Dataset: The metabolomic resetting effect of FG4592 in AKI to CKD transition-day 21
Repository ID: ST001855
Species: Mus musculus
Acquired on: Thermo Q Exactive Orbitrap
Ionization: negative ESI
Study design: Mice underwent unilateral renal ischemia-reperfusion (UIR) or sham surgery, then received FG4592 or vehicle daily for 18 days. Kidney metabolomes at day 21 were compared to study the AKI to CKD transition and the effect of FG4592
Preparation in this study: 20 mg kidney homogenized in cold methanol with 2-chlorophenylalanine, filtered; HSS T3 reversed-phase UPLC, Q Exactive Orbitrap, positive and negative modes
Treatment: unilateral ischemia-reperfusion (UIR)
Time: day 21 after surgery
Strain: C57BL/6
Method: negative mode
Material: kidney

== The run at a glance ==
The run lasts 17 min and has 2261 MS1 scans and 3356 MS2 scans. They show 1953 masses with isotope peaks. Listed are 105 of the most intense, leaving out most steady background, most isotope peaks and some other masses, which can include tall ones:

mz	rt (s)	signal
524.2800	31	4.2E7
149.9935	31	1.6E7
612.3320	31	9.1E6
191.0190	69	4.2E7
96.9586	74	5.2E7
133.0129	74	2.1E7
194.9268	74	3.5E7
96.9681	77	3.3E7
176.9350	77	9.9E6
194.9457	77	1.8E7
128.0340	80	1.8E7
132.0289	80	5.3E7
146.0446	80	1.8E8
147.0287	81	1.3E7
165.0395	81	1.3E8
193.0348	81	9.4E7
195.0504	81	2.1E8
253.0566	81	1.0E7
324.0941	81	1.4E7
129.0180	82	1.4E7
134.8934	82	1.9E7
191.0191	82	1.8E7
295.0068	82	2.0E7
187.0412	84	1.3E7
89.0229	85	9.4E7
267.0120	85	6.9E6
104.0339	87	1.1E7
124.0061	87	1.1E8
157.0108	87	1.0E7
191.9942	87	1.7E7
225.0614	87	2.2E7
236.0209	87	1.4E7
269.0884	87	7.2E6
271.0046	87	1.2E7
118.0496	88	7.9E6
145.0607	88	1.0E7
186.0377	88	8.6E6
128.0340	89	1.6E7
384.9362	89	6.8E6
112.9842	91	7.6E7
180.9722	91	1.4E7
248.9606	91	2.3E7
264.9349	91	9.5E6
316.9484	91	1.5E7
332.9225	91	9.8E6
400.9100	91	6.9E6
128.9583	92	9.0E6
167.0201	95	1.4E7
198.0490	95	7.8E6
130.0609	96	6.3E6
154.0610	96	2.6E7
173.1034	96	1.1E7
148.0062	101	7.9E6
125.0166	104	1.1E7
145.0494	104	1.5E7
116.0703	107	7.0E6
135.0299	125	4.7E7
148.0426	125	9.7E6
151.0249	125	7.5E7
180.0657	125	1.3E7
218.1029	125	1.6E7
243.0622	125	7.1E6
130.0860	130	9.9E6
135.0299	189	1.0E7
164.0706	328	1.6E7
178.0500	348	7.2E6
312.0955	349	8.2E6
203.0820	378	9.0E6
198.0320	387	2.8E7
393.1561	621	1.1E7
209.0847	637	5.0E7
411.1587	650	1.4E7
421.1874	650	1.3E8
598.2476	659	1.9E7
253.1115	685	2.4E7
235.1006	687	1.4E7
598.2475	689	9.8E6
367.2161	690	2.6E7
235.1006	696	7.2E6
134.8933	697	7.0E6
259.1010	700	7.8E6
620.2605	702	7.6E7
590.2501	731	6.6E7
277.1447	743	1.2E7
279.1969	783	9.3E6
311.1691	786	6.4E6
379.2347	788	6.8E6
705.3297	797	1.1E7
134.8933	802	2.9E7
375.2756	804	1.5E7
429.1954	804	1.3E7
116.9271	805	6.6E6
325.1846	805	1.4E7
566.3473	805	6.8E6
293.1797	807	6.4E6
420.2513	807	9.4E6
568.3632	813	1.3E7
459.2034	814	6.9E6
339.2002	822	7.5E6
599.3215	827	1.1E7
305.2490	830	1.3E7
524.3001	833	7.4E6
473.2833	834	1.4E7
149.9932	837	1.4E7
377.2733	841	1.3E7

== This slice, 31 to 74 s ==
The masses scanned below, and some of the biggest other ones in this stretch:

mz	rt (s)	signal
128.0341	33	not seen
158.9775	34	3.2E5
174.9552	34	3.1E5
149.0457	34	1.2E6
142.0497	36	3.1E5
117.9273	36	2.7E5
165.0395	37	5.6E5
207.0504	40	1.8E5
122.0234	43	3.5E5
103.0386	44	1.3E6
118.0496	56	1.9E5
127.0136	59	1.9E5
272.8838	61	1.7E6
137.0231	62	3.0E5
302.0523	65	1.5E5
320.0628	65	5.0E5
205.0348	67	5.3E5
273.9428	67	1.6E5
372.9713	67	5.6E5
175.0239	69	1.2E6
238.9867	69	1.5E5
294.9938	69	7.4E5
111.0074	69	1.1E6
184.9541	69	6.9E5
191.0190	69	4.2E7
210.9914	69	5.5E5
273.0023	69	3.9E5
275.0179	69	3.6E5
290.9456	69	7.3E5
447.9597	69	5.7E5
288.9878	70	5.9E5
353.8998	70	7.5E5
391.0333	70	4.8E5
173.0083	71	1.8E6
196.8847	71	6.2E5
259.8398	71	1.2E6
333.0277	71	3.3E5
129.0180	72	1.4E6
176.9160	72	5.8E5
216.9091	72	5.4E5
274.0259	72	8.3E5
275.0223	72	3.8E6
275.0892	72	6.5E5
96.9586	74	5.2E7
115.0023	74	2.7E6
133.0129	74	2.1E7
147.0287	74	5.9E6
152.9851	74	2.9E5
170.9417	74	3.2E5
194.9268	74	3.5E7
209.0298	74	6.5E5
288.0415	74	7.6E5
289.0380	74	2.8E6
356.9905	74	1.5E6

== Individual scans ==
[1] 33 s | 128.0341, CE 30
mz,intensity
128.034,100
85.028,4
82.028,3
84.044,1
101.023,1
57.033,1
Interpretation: Composition C5H6NO3-; not identified further. Estimated probability 0.92.
Peak assignments: 57.033: C3H5O- loss of C2HNO2; 82.028: C4H4NO- loss of CH2O2; 84.044: C4H6NO- loss of CO2; 85.028: C4H5O2- loss of HNCO; 101.023: C4H5O3- loss of HCN; 128.034: C5H6NO3- (precursor)

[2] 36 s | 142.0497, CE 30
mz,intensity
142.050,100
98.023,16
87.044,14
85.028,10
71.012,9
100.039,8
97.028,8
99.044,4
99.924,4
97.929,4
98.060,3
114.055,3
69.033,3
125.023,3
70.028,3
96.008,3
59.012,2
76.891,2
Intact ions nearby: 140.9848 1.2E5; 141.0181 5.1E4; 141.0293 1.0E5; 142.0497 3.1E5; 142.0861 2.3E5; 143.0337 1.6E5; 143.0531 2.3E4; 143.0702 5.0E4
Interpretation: C6H8NO3-; most likely C6H9NO3 as [M-H]-. No structure assigned. Estimated probability 0.85.
Chance of each structure for C6H9NO3 [M-H]-: (2RS,3SR,4SR.5RS)-2,3 : 4,5-Diepoxyhexanamide, CC1OC1C1OC1C(=N)O (0.11); not listed (0.89)
Peak assignments: 59.012: C2H3O2- loss of C4H5NO; 69.033: C4H5O- loss of C2H3NO2; 70.028: C3H4NO- loss of C3H4O2; 71.012: C3H3O2- loss of C3H5NO; 85.028: C4H5O2- loss of C2H3NO; 87.044: C4H7O2- loss of C2HNO; 96.008: C4H2NO2- loss of C2H6O; 97.028: C5H5O2- loss of CH3NO; 98.023: C4H4NO2- loss of C2H4O; 98.060: C5H8NO- loss of CO2; 99.044: C5H7O2- loss of HNCO; 100.039: C4H6NO2- loss of C2H2O; 114.055: C5H8NO2- loss of CO; 125.023: C6H5O3- loss of NH3; 142.050: C6H8NO3- (precursor)

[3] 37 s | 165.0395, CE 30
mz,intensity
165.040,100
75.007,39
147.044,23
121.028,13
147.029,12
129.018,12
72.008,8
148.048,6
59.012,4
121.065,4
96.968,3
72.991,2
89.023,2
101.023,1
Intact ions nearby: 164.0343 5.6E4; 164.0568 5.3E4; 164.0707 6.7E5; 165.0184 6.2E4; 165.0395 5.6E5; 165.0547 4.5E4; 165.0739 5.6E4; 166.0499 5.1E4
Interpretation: Composition C5H9O6-; not identified further. Estimated probability 1.00. Class: Organooxygen compounds.
Peak assignments: 59.012: C2H3O2-; 72.991: C2HO3- loss of C3H8O3; 75.007: C2H3O3- loss of C3H6O3; 89.023: C3H5O3- loss of C2H4O3; 129.018: C5H5O4- loss of 2 H2O; 147.029: C5H7O5- loss of H2O; 165.040: C5H9O6- (precursor)

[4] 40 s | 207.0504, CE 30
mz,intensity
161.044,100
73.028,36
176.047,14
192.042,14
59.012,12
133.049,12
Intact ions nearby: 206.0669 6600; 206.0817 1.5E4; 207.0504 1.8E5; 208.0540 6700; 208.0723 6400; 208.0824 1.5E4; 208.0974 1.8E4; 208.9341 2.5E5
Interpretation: Composition C7H11O7-; not identified further. Estimated probability 1.00.
Peak assignments: 59.012: C2H3O2-; 73.028: C3H5O2-; 133.049: C5H9O4- loss of C2H2O3; 161.044: C6H9O5- loss of CH2O2

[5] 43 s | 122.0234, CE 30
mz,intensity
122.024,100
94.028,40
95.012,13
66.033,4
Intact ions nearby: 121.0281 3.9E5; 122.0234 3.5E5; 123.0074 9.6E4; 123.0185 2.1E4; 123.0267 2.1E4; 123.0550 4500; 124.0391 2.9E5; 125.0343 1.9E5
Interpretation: C6H4NO2-; most likely C6H5NO2 as [M-H]-. No structure assigned. Estimated probability 0.89.
Peak assignments: 66.033: C4H4N- loss of C2O2; 94.028: C5H4NO- loss of CO; 95.012: C5H3O2- loss of HCN; 122.024: C6H4NO2- (precursor)

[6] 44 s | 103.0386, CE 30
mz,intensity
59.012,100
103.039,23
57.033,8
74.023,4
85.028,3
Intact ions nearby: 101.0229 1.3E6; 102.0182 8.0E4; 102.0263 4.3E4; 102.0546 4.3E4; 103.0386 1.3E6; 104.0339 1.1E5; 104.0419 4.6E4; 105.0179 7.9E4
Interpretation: Composition C4H7O3-; not identified further. Estimated probability 1.00.
Peak assignments: 57.033: C3H5O- loss of CH2O2; 59.012: C2H3O2- loss of C2H4O; 103.039: C4H7O3- (precursor)

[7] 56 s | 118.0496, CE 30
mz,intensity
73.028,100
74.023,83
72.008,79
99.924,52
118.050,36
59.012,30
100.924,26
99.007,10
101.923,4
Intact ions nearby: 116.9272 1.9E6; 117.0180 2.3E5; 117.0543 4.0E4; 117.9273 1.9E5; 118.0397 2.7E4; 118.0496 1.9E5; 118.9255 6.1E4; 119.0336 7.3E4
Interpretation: C4H8NO3-; most likely C4H9NO3 as [M-H]-. No structure assigned. Estimated probability 0.91.
Chance of each structure for C4H9NO3 [M-H]-: threonine, CC(O)C(N)C(=O)O (0.45); O-methylserine, COCC(N)C(=O)O (0.15); 1-nitrosobutane-2,3-diol, CC(O)C(O)CN=O (0.03); not listed (0.37)
Peak assignments: 59.012: C2H3O2- loss of C2H5NO; 72.008: C2H2NO2- loss of C2H6O; 73.028: C3H5O2- loss of CH3NO; 74.023: C2H4NO2- loss of C2H4O; 118.050: C4H8NO3- (precursor)

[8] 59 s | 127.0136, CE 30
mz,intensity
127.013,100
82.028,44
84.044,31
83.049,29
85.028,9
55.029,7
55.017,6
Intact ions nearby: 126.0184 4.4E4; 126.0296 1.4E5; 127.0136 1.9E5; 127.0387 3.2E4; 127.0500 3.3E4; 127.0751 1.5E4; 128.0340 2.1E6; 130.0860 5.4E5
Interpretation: Fragments with one fitting formula: 55.029 C2H3N2-, 55.017 C3H3O-.

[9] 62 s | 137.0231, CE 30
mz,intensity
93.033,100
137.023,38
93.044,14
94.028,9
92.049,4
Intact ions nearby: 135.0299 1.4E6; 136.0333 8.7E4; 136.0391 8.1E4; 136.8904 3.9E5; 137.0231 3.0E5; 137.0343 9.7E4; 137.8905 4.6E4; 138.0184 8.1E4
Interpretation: C7H5O3-; most likely C7H6O3 as [M-H]-. No structure assigned. Estimated probability 0.98.
Chance of each structure for C7H6O3 [M-H]-: 4-Hydroxybenzoic acid, O=C(O)c1ccc(O)cc1 (0.24); Salicylic acid, O=C(O)c1ccccc1O (0.15); 3-oxocyclohexa-1,4-diene-1-carboxylic acid, O=C1C=CCC(C(=O)O)=C1 (0.03); not listed (0.58)
Peak assignments: 93.033: C6H5O- loss of CO2; 137.023: C7H5O3- (precursor)

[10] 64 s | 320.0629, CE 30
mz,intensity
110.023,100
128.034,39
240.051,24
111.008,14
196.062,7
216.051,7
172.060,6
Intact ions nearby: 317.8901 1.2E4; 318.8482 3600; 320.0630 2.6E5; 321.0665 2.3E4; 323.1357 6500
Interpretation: C11H14NO10-; most likely C11H15NO10 as [M-H]-. No structure assigned. Estimated probability 1.00. Class: Carboxylic acids and derivatives.
Chance of each structure for C11H15NO10 [M-H]-: O=C(O)CCC(NC(=O)CC(O)(CC(=O)O)C(=O)O)C(=O)O (0.47); O=C(O)CCC(NC(=O)C(O)(CC(=O)O)CC(=O)O)C(=O)O (0.30); not listed (0.23)
Peak assignments: 110.023: C5H4NO2-; 111.008: C5H3O3-; 128.034: C5H6NO3-; 172.060: C7H10NO4-; 196.062: C9H10NO4-; 216.051: C8H10NO6-; 240.051: C10H10NO6- loss of CH4O4

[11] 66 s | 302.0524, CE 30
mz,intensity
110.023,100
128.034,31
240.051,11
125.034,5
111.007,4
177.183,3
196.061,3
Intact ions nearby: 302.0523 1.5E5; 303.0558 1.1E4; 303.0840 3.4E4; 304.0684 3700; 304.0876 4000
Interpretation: C11H12NO9-; most likely C11H13NO9 as [M-H]-. No structure assigned. Estimated probability 0.98.
Chance of each structure for C11H13NO9 [M-H]-: O=C(O)CCC(C(=O)O)N1C(=O)CC(O)(CC(=O)O)C1=O (0.12); O=C(O)C=C(CC(=O)NC(CCC(=O)O)C(=O)O)C(=O)O (in silico) (0.11); not listed (0.77)
Peak assignments: 110.023: C5H4NO2-; 128.034: C5H6NO3-; 240.051: C10H10NO6- loss of CH2O3

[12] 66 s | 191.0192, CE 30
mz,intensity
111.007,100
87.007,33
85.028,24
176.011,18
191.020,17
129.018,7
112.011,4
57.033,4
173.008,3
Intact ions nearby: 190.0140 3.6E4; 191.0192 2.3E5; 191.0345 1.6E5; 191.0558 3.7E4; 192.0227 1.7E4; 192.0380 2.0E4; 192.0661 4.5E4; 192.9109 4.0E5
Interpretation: [M-H]- of Citric acid (C6H8O7); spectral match. O=C(O)CC(O)(CC(=O)O)C(=O)O.
Peak assignments: 57.033: C3H5O-; 85.028: C4H5O2-; 87.007: C3H3O3-; 111.007: C5H3O3- loss of CH4O4; 129.018: C5H5O4- loss of CH2O3; 173.008: C6H5O6- loss of H2O; 191.020: C6H7O7- (precursor)

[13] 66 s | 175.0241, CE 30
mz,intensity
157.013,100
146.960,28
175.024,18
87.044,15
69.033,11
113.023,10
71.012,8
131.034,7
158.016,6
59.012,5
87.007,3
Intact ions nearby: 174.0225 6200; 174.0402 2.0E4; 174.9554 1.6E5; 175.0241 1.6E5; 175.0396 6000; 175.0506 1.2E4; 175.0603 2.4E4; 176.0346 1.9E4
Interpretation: [M-H]-, C6H8O6, O=C(O)CC(CC(=O)O)C(=O)O, Tricarballylic acid [level 2] Stereochemistry is not determined. Belongs to Carboxylic acids and derivatives.
Peak assignments: 69.033: C4H5O-; 71.012: C3H3O2-; 87.044: C4H7O2- loss of C2O4; 113.023: C5H5O3- loss of CH2O3; 131.034: C5H7O4- loss of CO2; 157.013: C6H5O5- loss of H2O; 175.024: C6H7O6- (precursor)

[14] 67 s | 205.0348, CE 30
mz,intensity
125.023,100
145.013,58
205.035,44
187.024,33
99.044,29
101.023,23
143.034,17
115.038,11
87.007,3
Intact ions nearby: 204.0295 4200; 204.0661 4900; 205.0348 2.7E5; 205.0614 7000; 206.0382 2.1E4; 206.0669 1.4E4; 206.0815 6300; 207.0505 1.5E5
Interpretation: Composition C7H9O7-; not identified further. Estimated probability 1.00. Class: Carboxylic acids and derivatives.
Peak assignments: 99.044: C5H7O2-; 101.023: C4H5O3-; 115.038: C5H7O3- loss of C2H2O4; 125.023: C6H5O3- loss of CH4O4; 143.034: C6H7O4- loss of CH2O3; 145.013: C5H5O5- loss of C2H4O2; 187.024: C7H7O6- loss of H2O; 205.035: C7H9O7- (precursor)

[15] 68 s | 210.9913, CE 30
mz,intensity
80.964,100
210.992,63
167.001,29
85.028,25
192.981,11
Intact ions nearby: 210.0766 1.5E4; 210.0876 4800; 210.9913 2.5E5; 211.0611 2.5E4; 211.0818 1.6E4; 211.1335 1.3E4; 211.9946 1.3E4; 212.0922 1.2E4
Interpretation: C5H7O7S-; most likely C5H8O7S as [M-H]-. No structure assigned. Estimated probability 0.99.
Chance of each structure for C5H8O7S [M-H]-: 2-(sulfomethyl)butanedioic acid, O=C(O)CC(CS(=O)(=O)O)C(=O)O (0.07); 3-sulfopentanedioic acid, O=C(O)CC(CC(=O)O)S(=O)(=O)O (0.06); not listed (0.87)
Peak assignments: 80.964: HO3S-; 85.028: C4H5O2-; 167.001: C4H7O5S- loss of CO2; 192.981: C5H5O6S- loss of H2O; 210.992: C5H7O7S- (precursor)

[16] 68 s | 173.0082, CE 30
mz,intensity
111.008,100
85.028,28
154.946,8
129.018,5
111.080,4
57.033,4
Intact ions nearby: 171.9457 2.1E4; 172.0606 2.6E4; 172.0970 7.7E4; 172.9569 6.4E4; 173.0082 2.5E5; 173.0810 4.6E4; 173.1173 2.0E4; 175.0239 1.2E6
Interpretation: Elutes with scan 12, and the two masses fit one molecule, C6H8O7, as [M-H]- there and [M-H-H2O]- here. The ion is then C6H5O6-.
Peak assignments: 85.028: C4H5O2- loss of C2O4; 111.008: C5H3O3- loss of CH2O3; 129.018: C5H5O4- loss of CO2

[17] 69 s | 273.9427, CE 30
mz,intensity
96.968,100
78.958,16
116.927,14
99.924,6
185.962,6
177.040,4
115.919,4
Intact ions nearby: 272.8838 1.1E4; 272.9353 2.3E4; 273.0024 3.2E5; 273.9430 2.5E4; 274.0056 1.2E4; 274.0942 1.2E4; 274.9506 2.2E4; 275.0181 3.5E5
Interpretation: Likely inorganic or metal-containing ion. Estimated probability 0.80.

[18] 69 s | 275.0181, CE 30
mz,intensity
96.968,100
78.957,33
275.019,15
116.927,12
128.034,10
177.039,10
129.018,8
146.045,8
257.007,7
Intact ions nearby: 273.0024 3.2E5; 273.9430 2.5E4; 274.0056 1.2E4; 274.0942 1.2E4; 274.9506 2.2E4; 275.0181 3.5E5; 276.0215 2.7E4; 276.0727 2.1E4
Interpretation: C6H12O10P-; most likely C6H13O10P as [M-H]-. No structure assigned. Estimated probability 0.99. Class: Organooxygen compounds.
Peak assignments: 78.957: O3P-; 96.968: H2O4P-; 129.018: C5H5O4-; 177.039: C6H9O6- loss of H3PO4; 257.007: C6H10O9P- loss of H2O

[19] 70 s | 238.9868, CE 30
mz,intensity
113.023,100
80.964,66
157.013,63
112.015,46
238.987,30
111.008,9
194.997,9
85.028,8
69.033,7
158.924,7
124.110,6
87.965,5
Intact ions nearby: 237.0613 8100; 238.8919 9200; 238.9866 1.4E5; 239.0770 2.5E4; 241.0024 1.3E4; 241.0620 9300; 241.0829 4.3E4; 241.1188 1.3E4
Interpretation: Ranked ion formulas (unconfirmed): C6H7O8S-, score 0.12.

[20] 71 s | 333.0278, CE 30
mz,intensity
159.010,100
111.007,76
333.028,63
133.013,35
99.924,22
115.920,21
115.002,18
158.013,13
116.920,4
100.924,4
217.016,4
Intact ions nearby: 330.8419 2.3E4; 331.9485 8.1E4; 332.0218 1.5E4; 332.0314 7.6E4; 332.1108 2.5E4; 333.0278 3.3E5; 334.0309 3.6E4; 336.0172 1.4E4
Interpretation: Fragments with one fitting formula: 115.002 C4H3O4-. Ranked ion formulas (unconfirmed): C13H9N4O5S-, score 0.17.

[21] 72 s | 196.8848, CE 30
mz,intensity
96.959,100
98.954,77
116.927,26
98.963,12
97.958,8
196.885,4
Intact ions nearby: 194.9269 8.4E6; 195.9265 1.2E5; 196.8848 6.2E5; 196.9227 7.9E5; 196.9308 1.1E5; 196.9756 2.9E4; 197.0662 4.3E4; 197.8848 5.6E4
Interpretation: Likely inorganic or metal-containing ion. Estimated probability 0.80. The spectrum may be mixed.

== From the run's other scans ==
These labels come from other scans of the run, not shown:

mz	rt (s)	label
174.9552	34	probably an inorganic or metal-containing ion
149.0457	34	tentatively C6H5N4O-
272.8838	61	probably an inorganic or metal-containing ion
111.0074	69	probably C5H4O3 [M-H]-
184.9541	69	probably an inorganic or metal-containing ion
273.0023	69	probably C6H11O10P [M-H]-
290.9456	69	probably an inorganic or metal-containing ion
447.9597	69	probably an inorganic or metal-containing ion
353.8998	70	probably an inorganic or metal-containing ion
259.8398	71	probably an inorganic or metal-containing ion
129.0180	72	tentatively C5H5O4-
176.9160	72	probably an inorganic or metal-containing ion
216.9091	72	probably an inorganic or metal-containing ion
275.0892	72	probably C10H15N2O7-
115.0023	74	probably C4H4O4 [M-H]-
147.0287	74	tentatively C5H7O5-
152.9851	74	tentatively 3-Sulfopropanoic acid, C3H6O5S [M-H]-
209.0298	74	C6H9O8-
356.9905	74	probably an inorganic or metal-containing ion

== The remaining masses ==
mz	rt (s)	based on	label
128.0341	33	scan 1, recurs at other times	C5H6NO3- (not in the survey scan, so doubtful) (perhaps background, or a peak's tail)
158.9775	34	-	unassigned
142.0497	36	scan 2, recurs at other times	probably C6H9NO3 [M-H]- (perhaps background, or a peak's tail)
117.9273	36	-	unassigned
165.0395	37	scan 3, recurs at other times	C5H9O6- (perhaps background, or a peak's tail)
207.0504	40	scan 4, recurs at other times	C7H11O7- (perhaps background, or a peak's tail)
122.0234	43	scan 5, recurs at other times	probably C6H5NO2 [M-H]- (perhaps background, or a peak's tail)
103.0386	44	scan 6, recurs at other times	C4H7O3- (perhaps background, or a peak's tail)
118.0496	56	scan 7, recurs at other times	probably C4H9NO3 [M-H]- (perhaps background, or a peak's tail)
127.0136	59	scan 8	unassigned
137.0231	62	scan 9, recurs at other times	probably C7H6O3 [M-H]- (perhaps background, or a peak's tail)
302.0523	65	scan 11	probably C11H13NO9 [M-H]-
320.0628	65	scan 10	probably C11H15NO10 [M-H]-
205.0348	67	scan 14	C7H9O7-
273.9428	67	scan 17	probably an inorganic or metal-containing ion
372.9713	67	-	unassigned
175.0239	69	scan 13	putatively Tricarballylic acid, C6H8O6 [M-H]-
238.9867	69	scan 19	unassigned
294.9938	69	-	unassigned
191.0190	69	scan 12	putatively Citric acid, C6H8O7 [M-H]-
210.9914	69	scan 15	probably C5H8O7S [M-H]-
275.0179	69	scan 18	probably C6H13O10P [M-H]-
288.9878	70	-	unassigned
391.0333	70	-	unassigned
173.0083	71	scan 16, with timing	probably [M-H-H2O]- of the molecule that gives 191.0190 (putatively Citric acid)
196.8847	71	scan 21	probably an inorganic or metal-containing ion
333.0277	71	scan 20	unassigned
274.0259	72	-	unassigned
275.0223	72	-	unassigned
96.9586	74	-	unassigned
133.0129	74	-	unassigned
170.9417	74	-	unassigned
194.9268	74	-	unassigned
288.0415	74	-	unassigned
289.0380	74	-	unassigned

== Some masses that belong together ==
- At 69 s, 2 masses probably come from one molecule, putatively Citric acid (C6H8O7): 191.0190 [M-H]- and 173.0083 [M-H-H2O]-.